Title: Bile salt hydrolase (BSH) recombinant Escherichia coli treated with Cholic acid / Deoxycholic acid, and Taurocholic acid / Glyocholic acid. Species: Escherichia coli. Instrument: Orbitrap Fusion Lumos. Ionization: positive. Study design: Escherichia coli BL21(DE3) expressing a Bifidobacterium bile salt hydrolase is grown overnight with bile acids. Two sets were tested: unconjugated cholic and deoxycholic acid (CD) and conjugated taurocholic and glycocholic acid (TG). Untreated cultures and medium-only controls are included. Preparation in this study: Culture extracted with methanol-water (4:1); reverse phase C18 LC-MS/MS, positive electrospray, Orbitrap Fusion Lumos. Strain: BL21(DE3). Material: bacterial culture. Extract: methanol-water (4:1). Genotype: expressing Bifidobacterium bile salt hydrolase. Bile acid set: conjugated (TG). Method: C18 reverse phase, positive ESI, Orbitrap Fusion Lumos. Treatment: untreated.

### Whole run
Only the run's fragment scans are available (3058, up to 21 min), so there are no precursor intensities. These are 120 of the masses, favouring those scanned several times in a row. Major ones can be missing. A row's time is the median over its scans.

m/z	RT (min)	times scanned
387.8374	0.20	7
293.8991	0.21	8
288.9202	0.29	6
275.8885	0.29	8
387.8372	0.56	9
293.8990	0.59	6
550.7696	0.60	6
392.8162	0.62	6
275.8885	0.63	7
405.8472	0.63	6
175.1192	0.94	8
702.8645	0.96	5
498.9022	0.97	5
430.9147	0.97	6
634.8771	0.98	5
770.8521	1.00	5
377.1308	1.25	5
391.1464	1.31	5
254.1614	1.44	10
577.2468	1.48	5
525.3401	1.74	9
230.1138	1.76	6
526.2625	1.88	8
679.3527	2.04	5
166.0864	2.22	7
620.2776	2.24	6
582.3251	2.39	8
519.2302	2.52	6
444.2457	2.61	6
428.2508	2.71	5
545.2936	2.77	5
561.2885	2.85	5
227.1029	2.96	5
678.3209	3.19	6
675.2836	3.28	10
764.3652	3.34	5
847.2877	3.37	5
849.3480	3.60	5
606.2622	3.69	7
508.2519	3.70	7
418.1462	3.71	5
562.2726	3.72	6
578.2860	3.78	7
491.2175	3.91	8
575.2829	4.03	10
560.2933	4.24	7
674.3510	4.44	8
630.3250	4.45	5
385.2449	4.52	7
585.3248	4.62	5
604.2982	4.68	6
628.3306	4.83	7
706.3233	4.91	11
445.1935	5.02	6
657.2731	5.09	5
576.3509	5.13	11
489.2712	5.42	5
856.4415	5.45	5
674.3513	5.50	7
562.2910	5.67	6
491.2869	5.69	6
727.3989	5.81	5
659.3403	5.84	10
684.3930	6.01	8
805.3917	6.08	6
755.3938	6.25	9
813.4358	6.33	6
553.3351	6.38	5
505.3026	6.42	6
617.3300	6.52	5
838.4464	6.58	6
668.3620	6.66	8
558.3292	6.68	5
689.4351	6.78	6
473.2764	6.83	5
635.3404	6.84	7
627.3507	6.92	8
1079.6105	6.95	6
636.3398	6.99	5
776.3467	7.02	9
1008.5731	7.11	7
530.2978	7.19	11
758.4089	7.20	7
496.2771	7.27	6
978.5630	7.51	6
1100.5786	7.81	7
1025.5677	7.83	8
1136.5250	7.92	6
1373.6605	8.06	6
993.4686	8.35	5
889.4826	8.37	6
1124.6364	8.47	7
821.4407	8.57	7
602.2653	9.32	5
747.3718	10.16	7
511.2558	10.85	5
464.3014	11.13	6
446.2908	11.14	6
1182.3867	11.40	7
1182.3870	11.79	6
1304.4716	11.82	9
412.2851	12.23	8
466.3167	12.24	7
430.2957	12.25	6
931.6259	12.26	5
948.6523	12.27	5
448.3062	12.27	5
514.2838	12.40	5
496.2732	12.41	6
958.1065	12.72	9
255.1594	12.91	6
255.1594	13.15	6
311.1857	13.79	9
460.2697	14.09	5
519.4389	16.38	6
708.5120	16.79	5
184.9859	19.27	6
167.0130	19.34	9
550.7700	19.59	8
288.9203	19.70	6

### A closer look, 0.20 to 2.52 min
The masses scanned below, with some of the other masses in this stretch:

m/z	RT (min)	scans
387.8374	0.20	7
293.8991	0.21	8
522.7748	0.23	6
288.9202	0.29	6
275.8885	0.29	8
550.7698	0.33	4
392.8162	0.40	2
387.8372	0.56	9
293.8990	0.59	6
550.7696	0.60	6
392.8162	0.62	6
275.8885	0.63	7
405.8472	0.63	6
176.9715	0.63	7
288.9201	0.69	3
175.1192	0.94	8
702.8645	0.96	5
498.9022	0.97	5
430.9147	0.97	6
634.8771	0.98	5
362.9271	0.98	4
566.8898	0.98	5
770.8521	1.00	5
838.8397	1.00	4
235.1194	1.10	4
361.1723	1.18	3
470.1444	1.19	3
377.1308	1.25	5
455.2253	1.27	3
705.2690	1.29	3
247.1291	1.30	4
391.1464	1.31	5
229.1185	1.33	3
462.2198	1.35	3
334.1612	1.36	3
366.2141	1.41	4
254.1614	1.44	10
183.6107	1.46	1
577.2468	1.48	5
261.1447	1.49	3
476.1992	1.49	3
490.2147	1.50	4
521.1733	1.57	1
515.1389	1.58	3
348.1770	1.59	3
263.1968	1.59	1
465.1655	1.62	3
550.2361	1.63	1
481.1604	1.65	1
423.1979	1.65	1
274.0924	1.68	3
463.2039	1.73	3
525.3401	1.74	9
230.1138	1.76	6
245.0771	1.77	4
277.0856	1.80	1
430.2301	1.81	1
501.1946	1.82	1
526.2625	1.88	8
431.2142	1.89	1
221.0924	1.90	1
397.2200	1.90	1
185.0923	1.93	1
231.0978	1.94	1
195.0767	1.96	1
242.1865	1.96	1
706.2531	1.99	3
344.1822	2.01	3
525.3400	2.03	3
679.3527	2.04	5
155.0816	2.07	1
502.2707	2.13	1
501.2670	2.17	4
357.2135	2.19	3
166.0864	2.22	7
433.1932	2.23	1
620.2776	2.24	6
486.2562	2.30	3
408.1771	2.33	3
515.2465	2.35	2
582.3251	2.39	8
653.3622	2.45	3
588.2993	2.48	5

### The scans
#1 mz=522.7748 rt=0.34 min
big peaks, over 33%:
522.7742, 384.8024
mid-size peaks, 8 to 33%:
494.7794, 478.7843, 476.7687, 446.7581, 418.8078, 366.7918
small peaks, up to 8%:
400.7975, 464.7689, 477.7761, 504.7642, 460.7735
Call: Likely inorganic or metal-containing ion. (p = 0.80)

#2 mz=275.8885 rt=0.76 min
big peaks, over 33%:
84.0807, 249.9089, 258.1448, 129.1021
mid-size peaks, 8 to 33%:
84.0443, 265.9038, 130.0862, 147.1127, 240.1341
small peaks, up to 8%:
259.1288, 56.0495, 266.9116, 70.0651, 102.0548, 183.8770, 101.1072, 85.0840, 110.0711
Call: Likely inorganic or metal-containing ion. This scan alone may not settle the call. (p = 0.78)

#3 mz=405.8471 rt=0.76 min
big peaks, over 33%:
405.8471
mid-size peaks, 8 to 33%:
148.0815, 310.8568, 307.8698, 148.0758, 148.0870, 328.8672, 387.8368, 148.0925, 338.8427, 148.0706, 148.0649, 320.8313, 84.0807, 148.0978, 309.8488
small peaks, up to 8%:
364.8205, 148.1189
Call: Likely inorganic or metal-containing ion. (p = 0.80)

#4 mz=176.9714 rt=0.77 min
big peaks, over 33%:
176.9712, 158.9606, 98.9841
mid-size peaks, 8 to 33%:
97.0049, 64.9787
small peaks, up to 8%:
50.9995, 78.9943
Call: Tentatively Medronic acid, O=P(O)(O)CP(=O)(O)O or a related isomer (CH6O6P2, [M+H]+). (p = 0.53). Likely class: Organic phosphonic acids and derivatives.
Assigned peaks: 176.9712 precursor | 158.9606 CH5O5P2+ (loss of H2O) | 97.0049 CH6O3P+ (loss of HPO3)
Chance of each structure for CH6O6P2 [M+H]+: Medronic acid, O=P(O)(O)CP(=O)(O)O: 48% | none of these: 52%

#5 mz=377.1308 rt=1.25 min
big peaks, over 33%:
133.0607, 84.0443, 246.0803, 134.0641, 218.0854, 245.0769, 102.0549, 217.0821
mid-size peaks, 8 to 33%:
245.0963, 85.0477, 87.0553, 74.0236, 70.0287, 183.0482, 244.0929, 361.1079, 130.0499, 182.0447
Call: Tentatively Asp-Glu-Asn, NC(=O)CC(NC(=O)C(CCC(=O)O)NC(=O)C(N)CC(=O)O)C(=O)O or a related isomer (C13H20N4O9, [M+H]+). (p = 0.54).
Assigned peaks: 245.0769 C9H13N2O6+ | 244.0929 C9H14N3O5+ | 217.0821 C8H13N2O5+ | 182.0447 C8H8NO4+ | 133.0607 C4H9N2O3+ | 130.0499 C5H8NO3+ | 102.0549 C4H8NO2+ | 87.0553 C3H7N2O+ | 84.0443 C4H6NO+ | 74.0236 C2H4NO2+ | 70.0287 C3H4NO+

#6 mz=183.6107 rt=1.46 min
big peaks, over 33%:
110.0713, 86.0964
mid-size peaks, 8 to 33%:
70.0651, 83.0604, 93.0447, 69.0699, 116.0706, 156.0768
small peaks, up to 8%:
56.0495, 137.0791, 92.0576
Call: Unassigned.

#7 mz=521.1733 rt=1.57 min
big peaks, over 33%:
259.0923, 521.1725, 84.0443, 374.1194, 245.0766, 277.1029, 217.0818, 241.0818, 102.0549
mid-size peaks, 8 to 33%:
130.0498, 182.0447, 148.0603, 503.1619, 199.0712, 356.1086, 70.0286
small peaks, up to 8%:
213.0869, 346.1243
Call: C19H29N4O13+; most likely C19H28N4O13 as [M+H]+. No structure assigned. (p = 0.99).
Assigned peaks: 521.1725 precursor | 503.1619 C19H27N4O12+ (loss of H2O) | 374.1194 C14H20N3O9+ | 356.1086 C14H18N3O8+ | 346.1243 C13H20N3O8+ | 277.1029 C10H17N2O7+ | 259.0923 C10H15N2O6+ | 245.0766 C9H13N2O6+ | 241.0818 C10H13N2O5+ | 217.0818 C8H13N2O5+ | 213.0869 C9H13N2O4+ | 199.0712 C8H11N2O4+ | 182.0447 C8H8NO4+ | 130.0498 C5H8NO3+ | 102.0549 C4H8NO2+ | 84.0443 C4H6NO+ | 70.0286 C3H4NO+

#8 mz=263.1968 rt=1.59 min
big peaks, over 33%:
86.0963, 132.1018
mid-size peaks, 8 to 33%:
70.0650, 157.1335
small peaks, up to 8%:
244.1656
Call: Composition C12H27N2O4+; not identified further. (p = 1.00). Likely class: Carboxylic acids and derivatives.
Assigned peaks: 157.1335 C8H17N2O+ | 132.1018 C6H14NO2+ | 86.0963 C5H12N+ | 70.0650 C4H8N+

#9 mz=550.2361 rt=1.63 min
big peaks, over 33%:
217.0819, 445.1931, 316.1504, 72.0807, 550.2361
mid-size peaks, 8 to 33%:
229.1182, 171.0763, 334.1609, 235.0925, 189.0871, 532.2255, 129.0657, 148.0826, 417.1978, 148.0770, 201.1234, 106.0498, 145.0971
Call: C21H36N5O12+; most likely C21H35N5O12 as [M+H]+. No structure assigned. (p = 0.99). Likely class: Carboxylic acids and derivatives.
Assigned peaks: 550.2361 precursor | 532.2255 C21H34N5O11+ (loss of H2O) | 445.1931 C18H29N4O9+ | 417.1978 C17H29N4O8+ | 334.1609 C13H24N3O7+ | 316.1504 C13H22N3O6+ | 235.0925 C8H15N2O6+ | 229.1182 C10H17N2O4+ | 217.0819 C8H13N2O5+ | 201.1234 C9H17N2O3+ | 189.0871 C7H13N2O4+ | 171.0763 C7H11N2O3+ | 145.0971 C6H13N2O2+ | 129.0657 C5H9N2O2+ | 106.0498 C3H8NO3+ | 72.0807 C4H10N+
Chance of each structure for C21H35N5O12 [M+H]+: CC(C)C(NC(=O)C(CC(=O)O)NC(=O)C(N)C(C)O)C(=O)NC(CCC(=O)O)C(=O)NC(CO)C(=O)O (in silico): 11% | none of these: 89%

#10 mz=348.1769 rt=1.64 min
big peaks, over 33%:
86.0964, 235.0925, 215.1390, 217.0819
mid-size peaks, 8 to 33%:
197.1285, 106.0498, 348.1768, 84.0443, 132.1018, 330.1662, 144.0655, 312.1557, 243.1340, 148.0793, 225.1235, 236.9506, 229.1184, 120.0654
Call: C14H26N3O7+; most likely C14H25N3O7 as [M+H]+. No structure assigned. (p = 1.00).
Assigned peaks: 348.1768 precursor | 330.1662 C14H24N3O6+ (loss of H2O) | 312.1557 C14H22N3O5+ (loss of 2 H2O) | 243.1340 C11H19N2O4+ | 235.0925 C8H15N2O6+ | 229.1184 C10H17N2O4+ | 225.1235 C11H17N2O3+ | 217.0819 C8H13N2O5+ | 215.1390 C10H19N2O3+ | 197.1285 C10H17N2O2+ | 144.0655 C6H10NO3+ | 132.1018 C6H14NO2+ | 120.0654 C4H10NO3+ | 106.0498 C3H8NO3+ | 86.0964 C5H12N+ | 84.0443 C4H6NO+
Chance of each structure for C14H25N3O7 [M+H]+: Ile-Glu-Ser, CCC(C)C(N)C(=O)NC(CCC(=O)O)C(=O)NC(CO)C(=O)O: 16% | Leu-Glu-Ser, CC(C)CC(N)C(=O)NC(CCC(=O)O)C(=O)NC(CO)C(=O)O: 5% | none of these: 79%

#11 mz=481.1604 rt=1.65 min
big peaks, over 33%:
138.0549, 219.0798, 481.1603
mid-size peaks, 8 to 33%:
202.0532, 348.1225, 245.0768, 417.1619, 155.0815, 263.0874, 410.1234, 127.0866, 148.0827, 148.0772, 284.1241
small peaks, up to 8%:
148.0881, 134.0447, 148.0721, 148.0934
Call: C17H29N4O10S+; most likely C17H28N4O10S as [M+H]+. No structure assigned. (p = 0.99). Likely class: Polypeptides.
Assigned peaks: 481.1603 precursor | 417.1619 C16H25N4O9+ (loss of CH4OS) | 410.1234 C14H24N3O9S+ (loss of C3H5NO) | 348.1225 C13H22N3O6S+ | 284.1241 C12H18N3O5+ | 263.0874 C9H15N2O7+ | 245.0768 C9H13N2O6+ | 202.0532 C8H12NO3S+ | 155.0815 C7H11N2O2+ | 138.0549 C7H8NO2+ | 134.0447 C4H8NO4+ | 127.0866 C6H11N2O+
Chance of each structure for C17H28N4O10S [M+H]+: CC(N)C(=O)NC(CCS(C)=O)C(=O)NC(CCC(=O)O)C(=O)NC(CC(=O)O)C(=O)O (in silico): 13% | none of these: 87%

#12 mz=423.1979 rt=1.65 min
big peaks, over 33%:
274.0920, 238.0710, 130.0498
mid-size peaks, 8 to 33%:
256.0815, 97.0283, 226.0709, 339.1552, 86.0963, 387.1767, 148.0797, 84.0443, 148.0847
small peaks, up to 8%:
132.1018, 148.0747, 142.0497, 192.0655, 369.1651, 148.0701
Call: C17H31N2O10+; most likely C17H30N2O10 as [M+H]+. No structure assigned. (p = 0.98). Likely class: Carboxylic acids and derivatives.
Assigned peaks: 387.1767 C17H27N2O8+ (loss of 2 H2O) | 369.1651 C17H25N2O7+ (loss of 3 H2O) | 339.1552 C16H23N2O6+ | 274.0920 C11H16NO7+ | 226.0709 C10H12NO5+ | 192.0655 C10H10NO3+ | 142.0497 C6H8NO3+ | 132.1018 C6H14NO2+ | 130.0498 C5H8NO3+ | 97.0283 C5H5O2+ | 86.0963 C5H12N+ | 84.0443 C4H6NO+

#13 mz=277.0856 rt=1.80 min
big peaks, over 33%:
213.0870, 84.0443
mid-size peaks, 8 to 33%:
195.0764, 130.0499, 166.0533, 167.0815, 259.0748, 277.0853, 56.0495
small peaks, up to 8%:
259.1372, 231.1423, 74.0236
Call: Composition C10H17N2O5S+; not identified further. (p = 1.00). Likely class: Carboxylic acids and derivatives.
Assigned peaks: 277.0853 precursor | 259.0748 C10H15N2O4S+ (loss of H2O) | 213.0870 C9H13N2O4+ (loss of CH4OS) | 195.0764 C9H11N2O3+ | 167.0815 C8H11N2O2+ | 166.0533 C5H12NO3S+ | 130.0499 C5H8NO3+ | 84.0443 C4H6NO+ | 74.0236 C2H4NO2+ | 56.0495 C3H6N+

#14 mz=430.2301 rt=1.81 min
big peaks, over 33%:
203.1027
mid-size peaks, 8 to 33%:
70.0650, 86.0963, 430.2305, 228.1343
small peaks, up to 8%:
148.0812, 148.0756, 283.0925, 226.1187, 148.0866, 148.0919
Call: C18H32N5O7+; most likely C18H31N5O7 as [M+H]+. No structure assigned. (p = 0.97). Likely class: Polypeptides.
Assigned peaks: 430.2305 precursor | 283.0925 C12H15N2O6+ | 228.1343 C10H18N3O3+ | 226.1187 C10H16N3O3+ | 203.1027 C8H15N2O4+ | 86.0963 C5H12N+ | 70.0650 C4H8N+

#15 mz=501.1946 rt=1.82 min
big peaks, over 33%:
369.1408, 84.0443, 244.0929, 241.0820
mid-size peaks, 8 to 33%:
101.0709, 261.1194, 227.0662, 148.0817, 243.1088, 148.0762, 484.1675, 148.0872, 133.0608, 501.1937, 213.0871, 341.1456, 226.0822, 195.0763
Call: C19H29N6O10+; most likely C19H28N6O10 as [M+H]+. No structure assigned. (p = 0.98). Likely class: Polypeptides.
Assigned peaks: 501.1937 precursor | 484.1675 C19H26N5O10+ (loss of NH3) | 369.1408 C15H21N4O7+ | 341.1456 C14H21N4O6+ | 261.1194 C9H17N4O5+ | 244.0929 C9H14N3O5+ | 243.1088 C9H15N4O4+ | 241.0820 C10H13N2O5+ | 227.0662 C9H11N2O5+ | 226.0822 C9H12N3O4+ | 213.0871 C9H13N2O4+ | 195.0763 C9H11N2O3+ | 133.0608 C4H9N2O3+ | 101.0709 C4H9N2O+ | 84.0443 C4H6NO+

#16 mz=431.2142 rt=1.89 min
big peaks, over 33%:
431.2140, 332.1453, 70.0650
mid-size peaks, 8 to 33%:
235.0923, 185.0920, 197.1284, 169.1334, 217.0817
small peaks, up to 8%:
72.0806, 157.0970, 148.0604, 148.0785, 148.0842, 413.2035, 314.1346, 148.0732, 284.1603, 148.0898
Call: C18H31N4O8+; most likely C18H30N4O8 as [M+H]+. No structure assigned. (p = 0.97). Likely class: Polypeptides.
Assigned peaks: 431.2140 precursor | 413.2035 C18H29N4O7+ (loss of H2O) | 332.1453 C13H22N3O7+ (loss of C5H9NO) | 314.1346 C13H20N3O6+ | 284.1603 C13H22N3O4+ | 235.0923 C8H15N2O6+ | 217.0817 C8H13N2O5+ | 197.1284 C10H17N2O2+ | 185.0920 C8H13N2O3+ | 169.1334 C9H17N2O+ | 157.0970 C7H13N2O2+ | 72.0806 C4H10N+ | 70.0650 C4H8N+
Chance of each structure for C18H30N4O8 [M+H]+: CC(C)C(N)C(=O)N1CCCC1C(=O)NC(CO)C(=O)NC(CCC(=O)O)C(=O)O (in silico): 20% | none of these: 80%

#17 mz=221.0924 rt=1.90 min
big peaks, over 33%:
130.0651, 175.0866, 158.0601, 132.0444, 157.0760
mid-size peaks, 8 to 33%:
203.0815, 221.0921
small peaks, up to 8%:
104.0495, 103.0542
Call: C11H13N2O3+; most likely C11H12N2O3 as [M+H]+. No structure assigned. (p = 0.99). Likely class: Indoles and derivatives.
Assigned peaks: 221.0921 precursor | 203.0815 C11H11N2O2+ (loss of H2O) | 175.0866 C10H11N2O+ (loss of CH2O2) | 158.0601 C10H8NO+ (loss of CH5NO2) | 157.0760 C10H9N2+ (loss of CH2O2 + H2O) | 132.0444 C8H6NO+ (loss of C3H7NO2) | 130.0651 C9H8N+ (loss of C2H5NO3) | 104.0495 C7H6N+ | 103.0542 C8H7+
Chance of each structure for C11H12N2O3 [M+H]+: Oxindolylalanine, NC(CC1C(=O)Nc2ccccc21)C(=O)O: 39% | 2-amino-3-(3-hydroxyindol-3-yl)propanoic acid, NC(CC1(O)C=Nc2ccccc21)C(=O)O: 5% | 2-(3-amino-2-oxo-3,4-dihydro-1H-quinolin-4-yl)acetic acid, NC1C(=O)Nc2ccccc2C1CC(=O)O: 4% | NC1CC2(O)C(O)c3ccccc3N2C1=O (in silico): 3% | none of these: 49%

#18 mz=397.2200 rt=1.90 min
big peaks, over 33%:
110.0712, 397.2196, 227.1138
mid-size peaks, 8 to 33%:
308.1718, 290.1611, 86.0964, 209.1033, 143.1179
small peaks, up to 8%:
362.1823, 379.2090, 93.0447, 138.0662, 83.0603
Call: C17H29N6O5+; most likely C17H28N6O5 as [M+H]+. No structure assigned. (p = 1.00). Likely class: Polypeptides.
Assigned peaks: 397.2196 precursor | 379.2090 C17H27N6O4+ (loss of H2O) | 362.1823 C17H24N5O4+ (loss of H2O + NH3) | 308.1718 C14H22N5O3+ (loss of C3H7NO2) | 290.1611 C14H20N5O2+ | 227.1138 C9H15N4O3+ | 209.1033 C9H13N4O2+ | 143.1179 C7H15N2O+ | 138.0662 C6H8N3O+ | 110.0712 C5H8N3+ | 93.0447 C5H5N2+ | 86.0964 C5H12N+ | 83.0603 C4H7N2+
Chance of each structure for C17H28N6O5 [M+H]+: CC(C)CC(NC(=O)CN)C(=O)NC(Cc1cnc[nH]1)C(=O)NC(C)C(=O)O (in silico): 12% | CCC(C)C(NC(=O)CN)C(=O)NC(Cc1cnc[nH]1)C(=O)NC(C)C(=O)O (in silico): 10% | none of these: 78%

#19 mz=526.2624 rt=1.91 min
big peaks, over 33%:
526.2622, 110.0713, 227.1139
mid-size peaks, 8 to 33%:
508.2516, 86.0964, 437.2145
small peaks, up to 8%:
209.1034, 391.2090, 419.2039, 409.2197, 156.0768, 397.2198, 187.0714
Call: C22H36N7O8+; most likely C22H35N7O8 as [M+H]+. No structure assigned. (p = 0.98). Likely class: Polypeptides.
Assigned peaks: 526.2622 precursor | 508.2516 C22H34N7O7+ (loss of H2O) | 437.2145 C19H29N6O6+ (loss of C3H7NO2) | 419.2039 C19H27N6O5+ | 409.2197 C18H29N6O5+ | 397.2198 C17H29N6O5+ | 391.2090 C18H27N6O4+ | 227.1139 C9H15N4O3+ | 209.1034 C9H13N4O2+ | 187.0714 C7H11N2O4+ | 156.0768 C6H10N3O2+ | 110.0713 C5H8N3+ | 86.0964 C5H12N+
Chance of each structure for C22H35N7O8 [M+H]+: CCC(C)C(NC(=O)CNC(=O)C(N)CCC(=O)O)C(=O)NC(Cc1cnc[nH]1)C(=O)NC(C)C(=O)O (in silico): 14% | CC(C)CC(NC(=O)CNC(=O)C(N)CCC(=O)O)C(=O)NC(Cc1cnc[nH]1)C(=O)NC(C)C(=O)O: 8% | none of these: 78%

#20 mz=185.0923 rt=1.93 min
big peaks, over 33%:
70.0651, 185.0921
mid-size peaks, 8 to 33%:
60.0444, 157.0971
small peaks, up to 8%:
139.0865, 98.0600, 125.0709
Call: Composition C8H13N2O3+; not identified further. (p = 1.00). Likely class: Carboxylic acids and derivatives. Possibly formed in the source.
Assigned peaks: 185.0921 precursor | 157.0971 C7H13N2O2+ (loss of CO) | 139.0865 C7H11N2O+ (loss of CH2O2) | 125.0709 C6H9N2O+ (loss of C2H4O2) | 98.0600 C5H8NO+ (loss of C3H5NO2) | 70.0651 C4H8N+ | 60.0444 C2H6NO+

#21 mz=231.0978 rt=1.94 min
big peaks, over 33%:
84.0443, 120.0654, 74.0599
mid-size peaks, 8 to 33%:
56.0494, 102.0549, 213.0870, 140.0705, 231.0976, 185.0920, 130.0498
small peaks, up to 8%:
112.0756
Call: Composition C9H15N2O5+; not identified further. (p = 1.00). Likely class: Carboxylic acids and derivatives.
Assigned peaks: 231.0976 precursor | 213.0870 C9H13N2O4+ (loss of H2O) | 185.0920 C8H13N2O3+ (loss of CH2O2) | 140.0705 C7H10NO2+ (loss of C2H5NO3) | 130.0498 C5H8NO3+ | 120.0654 C4H10NO3+ | 112.0756 C6H10NO+ | 102.0549 C4H8NO2+ | 84.0443 C4H6NO+ | 74.0599 C3H8NO+ | 56.0494 C3H6N+

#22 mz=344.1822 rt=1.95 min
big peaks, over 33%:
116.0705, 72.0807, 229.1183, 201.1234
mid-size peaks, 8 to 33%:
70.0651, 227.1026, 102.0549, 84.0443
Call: C15H26N3O6+; most likely C15H25N3O6 as [M+H]+. No structure assigned. (p = 1.00). Likely class: Carboxylic acids and derivatives.
Assigned peaks: 229.1183 C10H17N2O4+ | 227.1026 C10H15N2O4+ | 201.1234 C9H17N2O3+ | 116.0705 C5H10NO2+ | 102.0549 C4H8NO2+ | 84.0443 C4H6NO+ | 72.0807 C4H10N+ | 70.0651 C4H8N+
Chance of each structure for C15H25N3O6 [M+H]+: Val-Glu-Pro, CC(C)C(N)C(=O)NC(CCC(=O)O)C(=O)N1CCCC1C(=O)O: 38% | Glu-Val-Pro, CC(C)C(NC(=O)C(N)CCC(=O)O)C(=O)N1CCCC1C(=O)O: 11% | none of these: 51%

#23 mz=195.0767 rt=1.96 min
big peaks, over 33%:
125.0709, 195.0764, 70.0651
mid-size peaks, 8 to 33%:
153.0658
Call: Composition C9H11N2O3+; not identified further. (p = 1.00).
Assigned peaks: 195.0764 precursor | 153.0658 C7H9N2O2+ (loss of C2H2O) | 125.0709 C6H9N2O+ (loss of C3H2O2) | 70.0651 C4H8N+

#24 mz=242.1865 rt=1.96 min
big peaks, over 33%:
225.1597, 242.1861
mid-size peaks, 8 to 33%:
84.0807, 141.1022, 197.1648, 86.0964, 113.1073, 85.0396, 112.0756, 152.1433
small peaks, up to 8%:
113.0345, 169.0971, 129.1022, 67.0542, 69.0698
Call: C12H24N3O2+; most likely C12H23N3O2 as [M+H]+. No structure assigned. (p = 0.74).
Assigned peaks: 242.1861 precursor | 225.1597 C12H21N2O2+ (loss of NH3) | 197.1648 C11H21N2O+ (loss of CH3NO) | 169.0971 C8H13N2O2+ (loss of C4H11N) | 152.1433 C10H18N+ (loss of C2H6N2O2) | 141.1022 C7H13N2O+ | 129.1022 C6H13N2O+ | 113.1073 C6H13N2+ | 113.0345 C4H5N2O2+ | 112.0756 C6H10NO+ | 86.0964 C5H12N+ | 85.0396 C3H5N2O+ | 84.0807 C5H10N+ | 69.0698 C5H9+ | 67.0542 C5H7+
Chance of each structure for C12H23N3O2 [M+H]+: 3-(4-aminobutyl)-6-(2-methylpropyl)piperazine-2,5-dione, CC(C)CC1NC(=O)C(CCCCN)NC1=O: 40% | 3-(4-aminobutyl)-6-[(2S)-butan-2-yl]piperazine-2,5-dione, CCC(C)C1NC(=O)C(CCCCN)NC1=O (in silico): 10% | none of these: 50%

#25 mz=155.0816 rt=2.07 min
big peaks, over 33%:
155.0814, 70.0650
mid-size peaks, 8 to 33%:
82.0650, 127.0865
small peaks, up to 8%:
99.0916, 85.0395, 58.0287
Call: Composition C7H11N2O2+; not identified further. (p = 1.00). Likely class: Carboxylic acids and derivatives. Possibly formed in the source.
Assigned peaks: 155.0814 precursor | 127.0865 C6H11N2O+ (loss of CO) | 99.0916 C5H11N2+ (loss of C2O2) | 85.0395 C3H5N2O+ (loss of C4H6O) | 82.0650 C5H8N+ (loss of C2H3NO2) | 70.0650 C4H8N+ (loss of C3H3NO2) | 58.0287 C2H4NO+ (loss of C5H7NO)

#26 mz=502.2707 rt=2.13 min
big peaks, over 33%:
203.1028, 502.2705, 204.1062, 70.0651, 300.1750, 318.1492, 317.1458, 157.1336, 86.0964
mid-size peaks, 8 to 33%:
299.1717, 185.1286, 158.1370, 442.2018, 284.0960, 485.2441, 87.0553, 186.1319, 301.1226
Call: C21H37N6O8+; most likely C21H36N6O8 as [M+H]+. No structure assigned. (p = 0.93) Likely class: Polypeptides. What was isolated is the M+1 isotope of that ion.

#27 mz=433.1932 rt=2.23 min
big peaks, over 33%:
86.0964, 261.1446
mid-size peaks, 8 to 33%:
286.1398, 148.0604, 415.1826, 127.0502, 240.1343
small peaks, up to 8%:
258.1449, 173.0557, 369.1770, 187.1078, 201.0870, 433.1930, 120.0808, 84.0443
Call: C17H29N4O9+; most likely C17H28N4O9 as [M+H]+. No structure assigned. (p = 0.96). Likely class: Polypeptides.
Assigned peaks: 433.1930 precursor | 415.1826 C17H27N4O8+ (loss of H2O) | 369.1770 C16H25N4O6+ (loss of CH2O2 + H2O) | 286.1398 C12H20N3O5+ | 261.1446 C11H21N2O5+ | 258.1449 C11H20N3O4+ | 240.1343 C11H18N3O3+ | 201.0870 C8H13N2O4+ | 187.1078 C8H15N2O3+ | 173.0557 C6H9N2O4+ | 127.0502 C5H7N2O2+ | 120.0808 C8H10N+ | 86.0964 C5H12N+ | 84.0443 C4H6NO+
Chance of each structure for C17H28N4O9 [M+H]+: CC(C)CC(NC(=O)C(CC(=O)O)NC(=O)CN)C(=O)NC(CCC(=O)O)C(=O)O (in silico): 19% | none of these: 81%

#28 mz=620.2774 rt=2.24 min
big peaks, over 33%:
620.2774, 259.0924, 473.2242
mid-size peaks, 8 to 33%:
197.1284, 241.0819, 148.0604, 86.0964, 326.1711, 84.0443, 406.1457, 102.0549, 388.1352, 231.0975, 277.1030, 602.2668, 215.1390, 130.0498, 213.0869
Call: C25H42N5O13+; most likely C25H41N5O13 as [M+H]+. No structure assigned. (p = 0.96). Likely class: Polypeptides.
Assigned peaks: 620.2774 precursor | 602.2668 C25H40N5O12+ (loss of H2O) | 473.2242 C20H33N4O9+ | 406.1457 C15H24N3O10+ | 388.1352 C15H22N3O9+ | 326.1711 C15H24N3O5+ | 277.1030 C10H17N2O7+ | 259.0924 C10H15N2O6+ | 241.0819 C10H13N2O5+ | 231.0975 C9H15N2O5+ | 215.1390 C10H19N2O3+ | 213.0869 C9H13N2O4+ | 197.1284 C10H17N2O2+ | 130.0498 C5H8NO3+ | 102.0549 C4H8NO2+ | 86.0964 C5H12N+ | 84.0443 C4H6NO+

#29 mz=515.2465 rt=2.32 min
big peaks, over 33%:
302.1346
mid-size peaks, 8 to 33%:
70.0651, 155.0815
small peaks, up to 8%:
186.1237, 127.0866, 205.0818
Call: C21H35N6O9+; most likely C21H34N6O9 as [M+H]+. No structure assigned. (p = 0.98). Likely class: Carboxylic acids and derivatives.
Assigned peaks: 302.1346 C12H20N3O6+ | 205.0818 C7H13N2O5+ | 186.1237 C8H16N3O2+ | 155.0815 C7H11N2O2+ | 127.0866 C6H11N2O+ | 70.0651 C4H8N+
Chance of each structure for C21H34N6O9 [M+H]+: CC(C)C(NC(=O)C(N)CC(N)=O)C(=O)N1CCCC1C(=O)NCC(=O)NC(CCC(=O)O)C(=O)O (in silico): 21% | none of these: 79%

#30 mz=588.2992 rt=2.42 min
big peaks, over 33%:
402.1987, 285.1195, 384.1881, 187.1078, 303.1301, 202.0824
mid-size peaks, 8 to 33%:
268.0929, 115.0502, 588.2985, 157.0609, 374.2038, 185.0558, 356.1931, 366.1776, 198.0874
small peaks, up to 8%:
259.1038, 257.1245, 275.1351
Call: C24H42N7O10+; most likely C24H41N7O10 as [M+H]+. No structure assigned. (p = 0.95). Likely class: Carboxylic acids and derivatives.
Assigned peaks: 588.2985 precursor | 402.1987 C16H28N5O7+ | 384.1881 C16H26N5O6+ | 374.2038 C15H28N5O6+ | 366.1776 C16H24N5O5+ | 356.1931 C15H26N5O5+ | 303.1301 C11H19N4O6+ | 285.1195 C11H17N4O5+ | 275.1351 C10H19N4O5+ | 268.0929 C11H14N3O5+ | 259.1038 C9H15N4O5+ | 257.1245 C10H17N4O4+ | 202.0824 C7H12N3O4+ | 198.0874 C8H12N3O3+ | 187.1078 C8H15N2O3+ | 185.0558 C7H9N2O4+ | 157.0609 C6H9N2O3+ | 115.0502 C4H7N2O2+

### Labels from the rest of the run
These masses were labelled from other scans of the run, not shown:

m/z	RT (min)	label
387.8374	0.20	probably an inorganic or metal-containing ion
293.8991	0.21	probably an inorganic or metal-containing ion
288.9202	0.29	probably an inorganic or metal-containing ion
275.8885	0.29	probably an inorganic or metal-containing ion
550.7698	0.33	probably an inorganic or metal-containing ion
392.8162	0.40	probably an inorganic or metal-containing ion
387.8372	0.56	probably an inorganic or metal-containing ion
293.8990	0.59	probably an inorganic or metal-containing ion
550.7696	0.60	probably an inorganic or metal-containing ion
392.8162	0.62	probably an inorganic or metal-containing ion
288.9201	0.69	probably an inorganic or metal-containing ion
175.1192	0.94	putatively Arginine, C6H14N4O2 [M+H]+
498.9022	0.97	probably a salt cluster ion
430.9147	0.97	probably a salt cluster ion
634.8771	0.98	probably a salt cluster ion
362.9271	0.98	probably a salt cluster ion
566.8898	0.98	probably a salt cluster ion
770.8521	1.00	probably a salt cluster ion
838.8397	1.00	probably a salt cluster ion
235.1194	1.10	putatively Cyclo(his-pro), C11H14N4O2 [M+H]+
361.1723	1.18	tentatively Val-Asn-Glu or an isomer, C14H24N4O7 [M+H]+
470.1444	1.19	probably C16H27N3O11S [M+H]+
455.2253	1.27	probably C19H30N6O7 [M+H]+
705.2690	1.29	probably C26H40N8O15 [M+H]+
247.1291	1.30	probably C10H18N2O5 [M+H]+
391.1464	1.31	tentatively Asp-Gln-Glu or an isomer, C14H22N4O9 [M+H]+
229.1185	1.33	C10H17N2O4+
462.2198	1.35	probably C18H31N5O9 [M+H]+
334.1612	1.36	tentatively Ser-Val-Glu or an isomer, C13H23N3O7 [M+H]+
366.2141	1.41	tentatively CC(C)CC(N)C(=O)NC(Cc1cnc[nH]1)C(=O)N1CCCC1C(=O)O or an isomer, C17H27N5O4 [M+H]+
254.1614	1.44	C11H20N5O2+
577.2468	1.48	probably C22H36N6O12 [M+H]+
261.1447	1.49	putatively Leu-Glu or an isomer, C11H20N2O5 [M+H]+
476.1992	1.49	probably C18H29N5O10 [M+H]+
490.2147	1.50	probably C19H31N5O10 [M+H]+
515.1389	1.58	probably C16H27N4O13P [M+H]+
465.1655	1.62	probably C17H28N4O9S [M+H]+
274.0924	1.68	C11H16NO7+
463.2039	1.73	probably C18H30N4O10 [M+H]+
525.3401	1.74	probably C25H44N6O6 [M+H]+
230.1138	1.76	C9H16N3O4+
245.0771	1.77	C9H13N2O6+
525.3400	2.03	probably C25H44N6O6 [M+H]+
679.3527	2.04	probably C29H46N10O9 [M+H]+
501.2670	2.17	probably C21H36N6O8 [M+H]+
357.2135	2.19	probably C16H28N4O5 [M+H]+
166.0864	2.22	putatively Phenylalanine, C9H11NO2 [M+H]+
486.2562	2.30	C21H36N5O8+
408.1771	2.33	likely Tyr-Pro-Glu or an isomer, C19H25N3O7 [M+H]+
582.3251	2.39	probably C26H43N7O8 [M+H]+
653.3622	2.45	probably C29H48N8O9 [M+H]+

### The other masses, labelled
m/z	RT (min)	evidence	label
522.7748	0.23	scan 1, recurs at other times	probably an inorganic or metal-containing ion (perhaps background, or a peak's tail)
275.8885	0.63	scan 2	probably an inorganic or metal-containing ion
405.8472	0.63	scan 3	probably an inorganic or metal-containing ion
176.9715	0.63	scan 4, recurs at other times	tentatively Medronic acid or an isomer, CH6O6P2 [M+H]+ (perhaps background, or a peak's tail)
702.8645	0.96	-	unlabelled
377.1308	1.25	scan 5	tentatively Asp-Glu-Asn or an isomer, C13H20N4O9 [M+H]+
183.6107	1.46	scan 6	unlabelled
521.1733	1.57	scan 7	probably C19H28N4O13 [M+H]+
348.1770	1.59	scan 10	probably C14H25N3O7 [M+H]+
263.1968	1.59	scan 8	C12H27N2O4+
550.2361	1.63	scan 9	probably C21H35N5O12 [M+H]+
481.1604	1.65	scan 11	probably C17H28N4O10S [M+H]+
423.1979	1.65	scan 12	probably C17H30N2O10 [M+H]+
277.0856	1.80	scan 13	C10H17N2O5S+
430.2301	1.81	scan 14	probably C18H31N5O7 [M+H]+
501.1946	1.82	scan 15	probably C19H28N6O10 [M+H]+
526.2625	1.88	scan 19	probably C22H35N7O8 [M+H]+
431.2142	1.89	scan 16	probably C18H30N4O8 [M+H]+
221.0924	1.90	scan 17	probably C11H12N2O3 [M+H]+
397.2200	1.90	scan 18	probably C17H28N6O5 [M+H]+
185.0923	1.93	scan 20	C8H13N2O3+
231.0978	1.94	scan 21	C9H15N2O5+
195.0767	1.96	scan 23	C9H11N2O3+
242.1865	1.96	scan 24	probably C12H23N3O2 [M+H]+
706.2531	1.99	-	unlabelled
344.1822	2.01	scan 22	probably C15H25N3O6 [M+H]+
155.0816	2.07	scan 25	C7H11N2O2+
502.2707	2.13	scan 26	perhaps an isotope peak of C21H37N6O8+
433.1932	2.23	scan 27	probably C17H28N4O9 [M+H]+
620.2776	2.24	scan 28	probably C25H41N5O13 [M+H]+
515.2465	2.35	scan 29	probably C21H34N6O9 [M+H]+
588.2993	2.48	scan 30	probably C24H41N7O10 [M+H]+